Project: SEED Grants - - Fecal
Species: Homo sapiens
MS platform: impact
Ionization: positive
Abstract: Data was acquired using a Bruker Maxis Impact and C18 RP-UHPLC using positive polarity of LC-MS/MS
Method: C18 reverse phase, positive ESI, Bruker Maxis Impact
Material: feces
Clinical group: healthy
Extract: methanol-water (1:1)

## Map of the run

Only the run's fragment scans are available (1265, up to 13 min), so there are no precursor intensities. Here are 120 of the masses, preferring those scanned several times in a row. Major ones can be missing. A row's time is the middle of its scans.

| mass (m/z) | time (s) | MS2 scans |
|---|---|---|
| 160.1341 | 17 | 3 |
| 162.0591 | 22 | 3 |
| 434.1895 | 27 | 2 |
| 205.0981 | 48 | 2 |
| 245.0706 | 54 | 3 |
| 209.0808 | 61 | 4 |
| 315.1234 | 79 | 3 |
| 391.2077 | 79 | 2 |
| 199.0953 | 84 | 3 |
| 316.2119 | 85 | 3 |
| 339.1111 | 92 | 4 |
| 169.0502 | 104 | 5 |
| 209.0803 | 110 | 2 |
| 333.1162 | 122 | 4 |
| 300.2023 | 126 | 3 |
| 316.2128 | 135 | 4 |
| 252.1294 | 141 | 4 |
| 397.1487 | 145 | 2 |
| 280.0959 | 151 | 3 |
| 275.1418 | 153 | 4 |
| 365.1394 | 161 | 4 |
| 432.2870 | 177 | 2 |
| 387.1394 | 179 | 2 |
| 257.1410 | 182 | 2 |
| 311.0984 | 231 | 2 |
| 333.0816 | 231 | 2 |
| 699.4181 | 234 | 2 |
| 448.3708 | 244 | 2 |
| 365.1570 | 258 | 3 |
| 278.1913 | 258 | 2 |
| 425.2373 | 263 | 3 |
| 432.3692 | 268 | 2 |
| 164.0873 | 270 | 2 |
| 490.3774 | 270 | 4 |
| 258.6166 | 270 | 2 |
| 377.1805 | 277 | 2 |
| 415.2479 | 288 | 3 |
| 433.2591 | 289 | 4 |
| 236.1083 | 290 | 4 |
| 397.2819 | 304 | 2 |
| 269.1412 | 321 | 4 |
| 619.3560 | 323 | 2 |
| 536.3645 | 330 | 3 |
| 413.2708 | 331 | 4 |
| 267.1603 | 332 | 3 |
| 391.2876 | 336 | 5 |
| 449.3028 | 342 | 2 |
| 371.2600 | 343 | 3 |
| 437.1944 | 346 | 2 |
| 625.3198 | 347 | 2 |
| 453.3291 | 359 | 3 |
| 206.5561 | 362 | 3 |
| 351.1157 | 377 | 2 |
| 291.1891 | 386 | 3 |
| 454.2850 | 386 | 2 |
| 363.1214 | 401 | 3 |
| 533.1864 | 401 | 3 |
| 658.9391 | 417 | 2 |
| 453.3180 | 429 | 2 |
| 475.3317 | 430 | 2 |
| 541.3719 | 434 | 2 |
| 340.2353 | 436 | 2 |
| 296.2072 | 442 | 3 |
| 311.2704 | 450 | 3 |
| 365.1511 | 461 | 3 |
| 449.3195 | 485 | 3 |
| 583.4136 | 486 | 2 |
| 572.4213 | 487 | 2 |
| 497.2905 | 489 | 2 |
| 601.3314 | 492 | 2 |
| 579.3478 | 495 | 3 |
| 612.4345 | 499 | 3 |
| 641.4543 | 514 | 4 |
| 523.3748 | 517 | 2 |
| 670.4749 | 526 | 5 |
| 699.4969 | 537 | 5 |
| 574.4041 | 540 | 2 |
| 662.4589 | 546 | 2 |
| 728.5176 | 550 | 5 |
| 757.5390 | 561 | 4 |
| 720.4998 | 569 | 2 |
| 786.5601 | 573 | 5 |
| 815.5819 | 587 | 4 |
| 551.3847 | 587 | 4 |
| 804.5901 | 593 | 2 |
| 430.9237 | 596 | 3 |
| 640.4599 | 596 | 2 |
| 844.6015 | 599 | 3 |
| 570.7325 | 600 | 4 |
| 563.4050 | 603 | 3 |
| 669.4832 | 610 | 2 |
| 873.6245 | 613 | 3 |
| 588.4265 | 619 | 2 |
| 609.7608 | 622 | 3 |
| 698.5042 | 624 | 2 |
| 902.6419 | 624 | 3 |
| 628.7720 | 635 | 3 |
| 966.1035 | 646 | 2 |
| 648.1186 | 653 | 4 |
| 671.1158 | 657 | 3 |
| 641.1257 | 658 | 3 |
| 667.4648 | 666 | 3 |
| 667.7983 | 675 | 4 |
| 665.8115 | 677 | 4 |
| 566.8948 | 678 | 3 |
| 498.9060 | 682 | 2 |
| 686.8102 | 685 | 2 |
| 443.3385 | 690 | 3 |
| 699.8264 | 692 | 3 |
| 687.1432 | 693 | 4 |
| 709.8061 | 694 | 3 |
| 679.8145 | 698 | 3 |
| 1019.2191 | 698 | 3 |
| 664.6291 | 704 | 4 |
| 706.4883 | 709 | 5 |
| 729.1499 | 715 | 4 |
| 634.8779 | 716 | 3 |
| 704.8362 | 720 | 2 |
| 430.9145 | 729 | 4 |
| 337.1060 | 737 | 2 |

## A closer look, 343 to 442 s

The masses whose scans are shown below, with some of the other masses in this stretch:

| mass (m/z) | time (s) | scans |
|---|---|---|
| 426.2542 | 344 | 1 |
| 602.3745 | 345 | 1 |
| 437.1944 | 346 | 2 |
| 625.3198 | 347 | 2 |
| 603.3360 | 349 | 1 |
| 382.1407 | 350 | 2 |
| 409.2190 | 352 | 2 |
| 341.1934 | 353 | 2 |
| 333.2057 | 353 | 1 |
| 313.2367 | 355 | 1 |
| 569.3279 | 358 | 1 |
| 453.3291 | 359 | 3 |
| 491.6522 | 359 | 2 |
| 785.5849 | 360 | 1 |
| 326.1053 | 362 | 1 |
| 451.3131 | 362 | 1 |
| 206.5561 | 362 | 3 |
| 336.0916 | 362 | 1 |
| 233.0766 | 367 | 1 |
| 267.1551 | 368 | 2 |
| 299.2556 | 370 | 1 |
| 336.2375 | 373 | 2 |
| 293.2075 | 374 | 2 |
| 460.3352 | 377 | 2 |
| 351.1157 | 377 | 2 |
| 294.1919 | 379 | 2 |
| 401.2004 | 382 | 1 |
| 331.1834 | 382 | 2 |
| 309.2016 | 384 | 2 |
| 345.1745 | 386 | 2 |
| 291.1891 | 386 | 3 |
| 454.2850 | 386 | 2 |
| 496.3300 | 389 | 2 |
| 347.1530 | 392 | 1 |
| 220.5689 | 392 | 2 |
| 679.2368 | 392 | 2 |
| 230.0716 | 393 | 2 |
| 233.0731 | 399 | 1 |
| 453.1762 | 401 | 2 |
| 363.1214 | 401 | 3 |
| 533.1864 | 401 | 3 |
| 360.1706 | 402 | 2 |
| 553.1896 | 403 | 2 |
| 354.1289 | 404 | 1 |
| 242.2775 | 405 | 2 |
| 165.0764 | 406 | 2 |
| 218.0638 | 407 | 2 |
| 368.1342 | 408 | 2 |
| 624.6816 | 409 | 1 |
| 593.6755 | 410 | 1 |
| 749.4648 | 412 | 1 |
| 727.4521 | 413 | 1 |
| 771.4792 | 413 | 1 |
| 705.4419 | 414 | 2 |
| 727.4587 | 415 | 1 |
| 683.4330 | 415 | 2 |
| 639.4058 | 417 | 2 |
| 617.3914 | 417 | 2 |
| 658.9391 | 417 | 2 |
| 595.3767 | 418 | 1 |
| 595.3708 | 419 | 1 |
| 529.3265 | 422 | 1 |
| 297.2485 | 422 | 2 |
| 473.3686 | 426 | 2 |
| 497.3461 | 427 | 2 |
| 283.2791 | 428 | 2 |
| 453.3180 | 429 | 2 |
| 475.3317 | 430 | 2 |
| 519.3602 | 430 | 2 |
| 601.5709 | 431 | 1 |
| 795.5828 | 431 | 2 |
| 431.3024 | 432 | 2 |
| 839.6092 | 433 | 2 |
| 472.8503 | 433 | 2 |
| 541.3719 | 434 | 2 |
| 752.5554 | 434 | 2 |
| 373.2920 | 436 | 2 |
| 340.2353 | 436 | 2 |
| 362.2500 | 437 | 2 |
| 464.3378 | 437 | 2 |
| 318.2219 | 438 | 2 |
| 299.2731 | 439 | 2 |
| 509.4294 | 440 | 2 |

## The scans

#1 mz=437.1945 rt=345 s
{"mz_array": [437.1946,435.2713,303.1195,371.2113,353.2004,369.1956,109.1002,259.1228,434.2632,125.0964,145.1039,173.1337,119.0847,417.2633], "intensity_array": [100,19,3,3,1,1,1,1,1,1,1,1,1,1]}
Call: Best ion formula, uncertain: C24H30NaO6+. A better scan would help confirm this.

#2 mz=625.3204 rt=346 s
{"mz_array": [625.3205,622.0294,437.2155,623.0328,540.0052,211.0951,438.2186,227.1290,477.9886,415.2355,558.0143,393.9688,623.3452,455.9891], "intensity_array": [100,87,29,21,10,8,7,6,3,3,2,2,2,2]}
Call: The ion is C30H50NaO12+. This ion alone may not settle the call.

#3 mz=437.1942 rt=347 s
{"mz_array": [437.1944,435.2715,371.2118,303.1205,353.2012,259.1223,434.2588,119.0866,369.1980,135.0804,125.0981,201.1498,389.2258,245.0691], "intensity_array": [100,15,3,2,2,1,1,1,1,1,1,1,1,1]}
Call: Best ion formula, uncertain: C24H30NaO6+. A better scan would help confirm this.

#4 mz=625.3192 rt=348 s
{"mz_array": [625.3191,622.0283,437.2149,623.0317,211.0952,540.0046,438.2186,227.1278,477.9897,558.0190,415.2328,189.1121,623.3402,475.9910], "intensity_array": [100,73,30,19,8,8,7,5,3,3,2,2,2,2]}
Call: The ion is C30H50NaO12+. This ion alone may not settle the call.

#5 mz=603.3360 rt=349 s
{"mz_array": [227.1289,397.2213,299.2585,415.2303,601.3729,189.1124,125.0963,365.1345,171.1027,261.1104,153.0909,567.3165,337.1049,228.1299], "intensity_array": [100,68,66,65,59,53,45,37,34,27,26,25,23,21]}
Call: Best ion formula, uncertain: C30H51O12+.
Peaks: 125.0963 = C8H13O+; 153.0909 = C9H13O2+; 171.1027 = C9H15O3+; 189.1124 = C9H17O4+; 227.1289 = C12H19O4+; 261.1104 = C15H17O4+; 299.2585 = C18H35O3+; 397.2213 = C21H33O7+; 415.2303 = C21H35O8+; 567.3165 = C30H47O10+ (loss of 2 H2O)

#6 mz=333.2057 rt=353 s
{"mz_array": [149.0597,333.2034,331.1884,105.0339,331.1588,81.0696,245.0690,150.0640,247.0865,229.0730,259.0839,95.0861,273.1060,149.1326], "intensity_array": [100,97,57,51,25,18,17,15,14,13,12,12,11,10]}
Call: Best ion formula, uncertain: C20H29O4+. Confidence 0.76.
Peaks: 81.0696 = C6H9+; 95.0861 = C7H11+; 105.0339 = C7H5O+; 149.0597 = C9H9O2+; 149.1326 = C11H17+; 333.2034 = C20H29O4+ (precursor)

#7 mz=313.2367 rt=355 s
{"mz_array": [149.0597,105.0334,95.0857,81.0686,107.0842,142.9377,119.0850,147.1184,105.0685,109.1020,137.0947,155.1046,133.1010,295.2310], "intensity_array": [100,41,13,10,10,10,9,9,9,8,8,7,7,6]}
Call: Best ion formula, uncertain: C18H33O4+. Confidence 0.55.
Peaks: 81.0686 = C6H9+; 95.0857 = C7H11+; 105.0334 = C7H5O+; 105.0685 = C8H9+; 107.0842 = C8H11+; 109.1020 = C8H13+; 119.0850 = C9H11+; 133.1010 = C10H13+; 137.0947 = C9H13O+; 147.1184 = C11H15+; 149.0597 = C9H9O2+

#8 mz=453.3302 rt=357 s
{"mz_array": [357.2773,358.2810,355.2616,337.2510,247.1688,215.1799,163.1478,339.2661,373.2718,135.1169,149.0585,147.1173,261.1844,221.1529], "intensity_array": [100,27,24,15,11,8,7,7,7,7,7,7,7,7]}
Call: Candidate ion formulas, none certain: C25H45N2O5+, score 0.11.

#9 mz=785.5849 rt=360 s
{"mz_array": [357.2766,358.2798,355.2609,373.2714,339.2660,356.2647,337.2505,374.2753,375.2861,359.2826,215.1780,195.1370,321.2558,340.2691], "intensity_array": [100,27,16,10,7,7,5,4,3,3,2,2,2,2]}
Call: The ion is C48H81O8+. Confidence 1.00. Class: Steroids and steroid derivatives.
Peaks: 337.2505 = C24H33O+; 339.2660 = C24H35O+; 355.2609 = C24H35O2+; 357.2766 = C24H37O2+; 373.2714 = C24H37O3+

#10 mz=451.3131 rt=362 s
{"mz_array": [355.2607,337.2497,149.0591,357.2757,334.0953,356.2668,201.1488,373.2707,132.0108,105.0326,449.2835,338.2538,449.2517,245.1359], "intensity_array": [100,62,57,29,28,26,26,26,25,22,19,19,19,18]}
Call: Best ion formula, uncertain: C25H43N2O5+. Confidence 0.70.
Peaks: 105.0326 = C7H5O+; 149.0591 = C9H9O2+; 201.1488 = C11H21O3+; 245.1359 = C12H21O5+; 373.2707 = C19H37N2O5+ (loss of C6H6)

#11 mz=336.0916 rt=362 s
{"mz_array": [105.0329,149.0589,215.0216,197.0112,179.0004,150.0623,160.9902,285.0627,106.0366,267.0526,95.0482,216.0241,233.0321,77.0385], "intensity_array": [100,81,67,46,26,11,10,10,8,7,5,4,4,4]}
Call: Likely calcium adduct ion: CaC11H22NO8+. Confidence 0.53.

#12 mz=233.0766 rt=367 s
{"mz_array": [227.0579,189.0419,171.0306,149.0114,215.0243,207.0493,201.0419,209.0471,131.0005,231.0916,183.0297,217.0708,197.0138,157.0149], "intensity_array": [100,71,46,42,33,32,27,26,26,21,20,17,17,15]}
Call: Likely calcium adduct ion: CaC8H19NO2S+. Confidence 0.71.

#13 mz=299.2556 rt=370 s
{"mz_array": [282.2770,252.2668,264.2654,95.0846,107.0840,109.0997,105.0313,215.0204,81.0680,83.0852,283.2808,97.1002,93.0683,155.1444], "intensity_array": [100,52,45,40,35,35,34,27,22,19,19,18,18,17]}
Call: Best ion formula, uncertain: C18H35O3+. A better scan would help confirm this. Much of the strong signal is not assigned to this ion.

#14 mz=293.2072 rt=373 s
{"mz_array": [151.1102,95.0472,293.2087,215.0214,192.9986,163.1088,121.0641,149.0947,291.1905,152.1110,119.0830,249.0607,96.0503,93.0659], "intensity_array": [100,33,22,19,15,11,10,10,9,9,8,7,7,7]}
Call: C16H30NaO3+; most likely C16H30O3 as [M+Na]+. No structure assigned. Confidence 0.75.
Peaks: 95.0472 = C4H8NaO+; 163.1088 = C9H16NaO+; 293.2087 = C16H30NaO3+ (precursor)

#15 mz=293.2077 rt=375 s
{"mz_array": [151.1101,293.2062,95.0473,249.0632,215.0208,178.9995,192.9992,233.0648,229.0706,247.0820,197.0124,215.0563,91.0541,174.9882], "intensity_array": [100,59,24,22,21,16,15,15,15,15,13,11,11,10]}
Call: Best ion formula, uncertain: C16H30NaO3+. A better scan would help confirm this.

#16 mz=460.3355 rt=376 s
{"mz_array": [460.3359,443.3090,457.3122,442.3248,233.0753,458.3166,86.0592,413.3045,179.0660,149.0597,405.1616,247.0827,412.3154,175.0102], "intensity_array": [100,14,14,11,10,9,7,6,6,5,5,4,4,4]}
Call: Precursor loses NH3 to 443.3090, H2O to 442.3248. By mass alone: 86.0592 C4H8NO+.

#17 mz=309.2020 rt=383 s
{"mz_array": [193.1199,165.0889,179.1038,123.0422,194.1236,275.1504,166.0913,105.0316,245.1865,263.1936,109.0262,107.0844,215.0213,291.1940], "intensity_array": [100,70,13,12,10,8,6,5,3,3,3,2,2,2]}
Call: Candidate ion formulas, none certain: C13H29N2O6+, score 0.25.

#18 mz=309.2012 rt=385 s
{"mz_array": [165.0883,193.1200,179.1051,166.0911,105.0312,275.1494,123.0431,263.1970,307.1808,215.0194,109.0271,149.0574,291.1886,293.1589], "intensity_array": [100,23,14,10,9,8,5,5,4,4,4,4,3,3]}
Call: Candidate ion formulas, none certain: C13H29N2O6+, score 0.66. The first would be C13H28N2O6 as [M+H]+. Under C13H29N2O6+: fragment formulas: 263.1970 C12H27N2O4+, 193.1200 C7H17N2O4+, 165.0883 C5H13N2O4+, 123.0431 C7H7O2+, 105.0312 C2H5N2O3+.

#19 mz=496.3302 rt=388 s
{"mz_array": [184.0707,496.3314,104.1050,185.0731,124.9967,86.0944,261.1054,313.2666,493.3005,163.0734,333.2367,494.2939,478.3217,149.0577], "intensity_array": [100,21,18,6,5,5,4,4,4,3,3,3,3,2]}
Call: No annotation.

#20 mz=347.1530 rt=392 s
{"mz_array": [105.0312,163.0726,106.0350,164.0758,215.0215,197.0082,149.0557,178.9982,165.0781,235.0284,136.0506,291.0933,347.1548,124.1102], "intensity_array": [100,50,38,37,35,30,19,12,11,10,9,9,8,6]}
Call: Best ion formula, uncertain: C19H23O6+. This spectrum alone may not be enough to confirm it. Much of the strong signal is not assigned to this ion.

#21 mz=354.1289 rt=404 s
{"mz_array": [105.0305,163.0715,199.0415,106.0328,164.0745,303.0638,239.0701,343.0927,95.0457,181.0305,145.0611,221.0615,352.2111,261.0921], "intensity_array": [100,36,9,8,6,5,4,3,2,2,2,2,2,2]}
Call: Candidate ion formulas, none certain: C16H21FN3O3S+, score 0.21.

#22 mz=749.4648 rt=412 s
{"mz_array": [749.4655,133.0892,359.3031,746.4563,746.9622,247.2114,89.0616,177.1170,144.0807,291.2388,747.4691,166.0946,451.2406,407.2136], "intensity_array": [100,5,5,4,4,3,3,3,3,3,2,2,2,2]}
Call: By mass alone: 89.0616 C4H9O2+. Commonly read as 89.0616 (polyethylene glycol unit), though other structures fit.

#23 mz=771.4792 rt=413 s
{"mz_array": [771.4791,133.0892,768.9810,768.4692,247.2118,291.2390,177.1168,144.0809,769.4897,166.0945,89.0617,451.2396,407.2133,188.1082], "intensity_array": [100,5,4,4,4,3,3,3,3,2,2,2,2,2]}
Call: By mass alone: 89.0617 C4H9O2+. Commonly read as 89.0617 (polyethylene glycol unit), though other structures fit.

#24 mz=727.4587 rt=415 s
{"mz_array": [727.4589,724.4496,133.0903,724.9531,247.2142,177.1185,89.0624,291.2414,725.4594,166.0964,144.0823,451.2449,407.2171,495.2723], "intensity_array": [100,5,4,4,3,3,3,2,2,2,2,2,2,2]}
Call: Best ion formula, uncertain: C37H68NaO12+. This ion alone may not settle the call.

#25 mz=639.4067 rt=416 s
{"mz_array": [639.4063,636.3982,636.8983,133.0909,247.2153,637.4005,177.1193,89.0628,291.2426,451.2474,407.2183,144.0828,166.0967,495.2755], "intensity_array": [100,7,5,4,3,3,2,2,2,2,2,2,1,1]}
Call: Best ion formula, uncertain: C33H60NaO10+. This ion alone may not settle the call.

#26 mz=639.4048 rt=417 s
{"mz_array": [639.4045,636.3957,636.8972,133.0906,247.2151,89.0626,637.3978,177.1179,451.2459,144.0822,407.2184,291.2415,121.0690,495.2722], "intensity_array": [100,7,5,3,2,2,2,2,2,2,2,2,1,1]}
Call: Best ion formula, uncertain: C33H60NaO10+. This ion alone may not settle the call.

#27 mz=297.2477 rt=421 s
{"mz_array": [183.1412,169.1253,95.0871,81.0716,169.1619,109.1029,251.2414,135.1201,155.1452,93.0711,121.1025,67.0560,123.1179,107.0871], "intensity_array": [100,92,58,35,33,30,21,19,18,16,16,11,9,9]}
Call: Precursor loses CH2O2 to 251.2414. By mass alone: 155.1452 C10H19O+, 95.0871 C7H11+, 93.0711 C7H9+, 81.0716 C6H9+, 67.0560 C5H7+.

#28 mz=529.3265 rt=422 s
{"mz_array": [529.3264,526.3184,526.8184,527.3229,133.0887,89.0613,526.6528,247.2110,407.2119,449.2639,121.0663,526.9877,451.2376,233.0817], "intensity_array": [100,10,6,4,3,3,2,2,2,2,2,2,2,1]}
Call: The ion is C26H51NaO7P+. This ion alone may not settle the call.

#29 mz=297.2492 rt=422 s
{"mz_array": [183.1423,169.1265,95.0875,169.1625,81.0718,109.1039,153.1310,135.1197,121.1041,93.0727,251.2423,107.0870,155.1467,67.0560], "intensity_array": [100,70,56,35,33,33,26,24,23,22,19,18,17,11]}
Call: Precursor loses CH2O2 to 251.2423. By mass alone: 95.0875 C7H11+, 81.0718 C6H9+, 67.0560 C5H7+.

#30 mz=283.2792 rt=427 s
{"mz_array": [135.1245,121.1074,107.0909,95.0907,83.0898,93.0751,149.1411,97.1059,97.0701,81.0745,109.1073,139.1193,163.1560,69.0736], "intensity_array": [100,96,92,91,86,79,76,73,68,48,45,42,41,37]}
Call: No annotation.

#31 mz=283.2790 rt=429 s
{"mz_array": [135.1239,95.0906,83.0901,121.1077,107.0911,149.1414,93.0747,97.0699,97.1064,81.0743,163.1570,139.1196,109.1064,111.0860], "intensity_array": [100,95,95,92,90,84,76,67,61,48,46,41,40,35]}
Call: Unassigned.

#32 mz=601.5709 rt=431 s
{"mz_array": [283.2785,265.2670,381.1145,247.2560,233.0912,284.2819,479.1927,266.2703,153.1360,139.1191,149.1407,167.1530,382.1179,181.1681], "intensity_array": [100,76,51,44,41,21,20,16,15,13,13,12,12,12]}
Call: By mass alone: 149.1407 C5H17N4O+.

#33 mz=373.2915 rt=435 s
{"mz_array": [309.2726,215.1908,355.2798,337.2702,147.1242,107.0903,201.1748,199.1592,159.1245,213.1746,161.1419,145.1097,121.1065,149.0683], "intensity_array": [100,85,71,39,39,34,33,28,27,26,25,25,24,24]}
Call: Precursor loses H2O to 355.2798, 2 H2O to 337.2702, CH2O2 + H2O to 309.2726. By mass alone: 161.1419 C6H17N4O+, 147.1242 C5H15N4O+.

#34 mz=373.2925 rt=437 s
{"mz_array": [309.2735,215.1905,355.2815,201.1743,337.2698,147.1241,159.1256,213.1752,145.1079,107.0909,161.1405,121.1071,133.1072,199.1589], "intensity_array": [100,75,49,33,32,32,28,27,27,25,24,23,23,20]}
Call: Candidate ion formulas, none certain: C17H37N6O3+, score 0.48. Precursor loses H2O to 355.2815, 2 H2O to 337.2698, CH2O2 + H2O to 309.2735. By mass alone: 161.1405 C6H17N4O+, 147.1241 C5H15N4O+.

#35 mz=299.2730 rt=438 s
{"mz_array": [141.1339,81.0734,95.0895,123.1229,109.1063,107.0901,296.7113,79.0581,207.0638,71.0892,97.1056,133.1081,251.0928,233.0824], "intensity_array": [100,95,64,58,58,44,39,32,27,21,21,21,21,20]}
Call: No annotation.

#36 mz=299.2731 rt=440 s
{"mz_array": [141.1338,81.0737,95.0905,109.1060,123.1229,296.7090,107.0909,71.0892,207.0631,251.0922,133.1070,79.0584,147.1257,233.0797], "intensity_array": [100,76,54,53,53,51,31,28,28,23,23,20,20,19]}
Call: Unknown.

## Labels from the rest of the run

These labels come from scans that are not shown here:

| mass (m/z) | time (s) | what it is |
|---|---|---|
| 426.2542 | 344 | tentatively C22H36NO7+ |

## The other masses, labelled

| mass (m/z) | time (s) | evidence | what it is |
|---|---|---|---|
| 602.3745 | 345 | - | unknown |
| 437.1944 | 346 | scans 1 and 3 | tentatively C24H30NaO6+ |
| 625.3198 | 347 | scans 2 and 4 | probably C30H50NaO12+ |
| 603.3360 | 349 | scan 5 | tentatively C30H51O12+ |
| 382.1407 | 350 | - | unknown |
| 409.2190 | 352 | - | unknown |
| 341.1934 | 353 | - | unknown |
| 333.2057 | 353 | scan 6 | tentatively C20H29O4+ |
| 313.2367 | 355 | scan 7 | tentatively C18H33O4+ |
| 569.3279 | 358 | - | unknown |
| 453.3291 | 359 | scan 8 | unknown |
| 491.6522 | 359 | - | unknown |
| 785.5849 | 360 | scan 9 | C48H81O8+ |
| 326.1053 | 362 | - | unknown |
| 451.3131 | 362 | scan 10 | tentatively C25H43N2O5+ |
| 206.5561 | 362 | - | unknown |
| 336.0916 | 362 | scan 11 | probably a calcium adduct ion |
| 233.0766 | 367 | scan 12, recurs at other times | probably a calcium adduct ion (perhaps background, or a peak's tail) |
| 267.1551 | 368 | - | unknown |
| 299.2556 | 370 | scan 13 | tentatively C18H35O3+ (the spectrum may be mixed) |
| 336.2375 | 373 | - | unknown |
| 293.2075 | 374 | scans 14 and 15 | probably C16H30O3 [M+Na]+ |
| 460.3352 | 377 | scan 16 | unknown |
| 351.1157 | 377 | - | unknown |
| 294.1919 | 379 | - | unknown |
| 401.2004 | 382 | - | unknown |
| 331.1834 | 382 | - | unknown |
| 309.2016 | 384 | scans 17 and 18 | unknown |
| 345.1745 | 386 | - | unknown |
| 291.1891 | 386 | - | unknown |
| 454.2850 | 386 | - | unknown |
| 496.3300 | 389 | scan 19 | unknown |
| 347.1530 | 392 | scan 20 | tentatively C19H23O6+ (the spectrum may be mixed) |
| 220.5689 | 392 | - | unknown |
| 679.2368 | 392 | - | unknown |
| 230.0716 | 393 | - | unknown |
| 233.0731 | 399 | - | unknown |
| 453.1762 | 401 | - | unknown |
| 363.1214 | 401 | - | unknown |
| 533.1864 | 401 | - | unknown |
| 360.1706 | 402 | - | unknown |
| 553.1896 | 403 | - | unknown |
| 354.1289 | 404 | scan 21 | unknown |
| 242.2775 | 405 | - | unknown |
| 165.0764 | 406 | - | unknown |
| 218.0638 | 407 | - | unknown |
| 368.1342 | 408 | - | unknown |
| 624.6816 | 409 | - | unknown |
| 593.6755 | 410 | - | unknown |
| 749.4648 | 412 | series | probably an ethoxylated polymer, in a series with steps of C2H4O |
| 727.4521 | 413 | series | probably an ethoxylated polymer, in a series with steps of C2H4O |
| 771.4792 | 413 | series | probably an ethoxylated polymer, in a series with steps of C2H4O |
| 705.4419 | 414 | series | probably an ethoxylated polymer, in a series with steps of C2H4O |
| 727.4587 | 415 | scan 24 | tentatively C37H68NaO12+, in a PEG-type series, so probably a contaminant |
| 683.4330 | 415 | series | probably an ethoxylated polymer, in a series with steps of C2H4O |
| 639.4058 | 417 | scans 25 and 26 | tentatively C33H60NaO10+, in a PEG-type series, so probably a contaminant |
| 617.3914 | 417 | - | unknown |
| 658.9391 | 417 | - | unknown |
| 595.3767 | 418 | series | probably an ethoxylated polymer, in a series with steps of C2H4O |
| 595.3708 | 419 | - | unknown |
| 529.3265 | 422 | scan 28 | probably C26H51NaO7P+ |
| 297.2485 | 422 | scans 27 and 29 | unknown |
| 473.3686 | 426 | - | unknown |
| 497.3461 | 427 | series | probably an ethoxylated polymer, in a series with steps of C2H4O |
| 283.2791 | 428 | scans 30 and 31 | unknown |
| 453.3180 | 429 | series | probably an ethoxylated polymer, in a series with steps of C2H4O |
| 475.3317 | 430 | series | probably an ethoxylated polymer, in a series with steps of C2H4O |
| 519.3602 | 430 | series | probably an ethoxylated polymer, in a series with steps of C2H4O |
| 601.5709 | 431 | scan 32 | unknown |
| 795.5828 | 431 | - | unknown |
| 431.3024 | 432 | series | probably an ethoxylated polymer, in a series with steps of C2H4O |
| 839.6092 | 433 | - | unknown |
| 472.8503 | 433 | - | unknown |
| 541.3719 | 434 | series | probably an ethoxylated polymer, in a series with steps of C2H4O |
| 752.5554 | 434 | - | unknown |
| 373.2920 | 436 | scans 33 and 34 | unknown |
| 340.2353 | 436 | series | probably an ethoxylated polymer, in a series with steps of C2H4O |
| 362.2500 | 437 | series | probably an ethoxylated polymer, in a series with steps of C2H4O |
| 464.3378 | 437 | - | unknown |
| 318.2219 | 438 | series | probably an ethoxylated polymer, in a series with steps of C2H4O |
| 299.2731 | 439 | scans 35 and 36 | unknown |
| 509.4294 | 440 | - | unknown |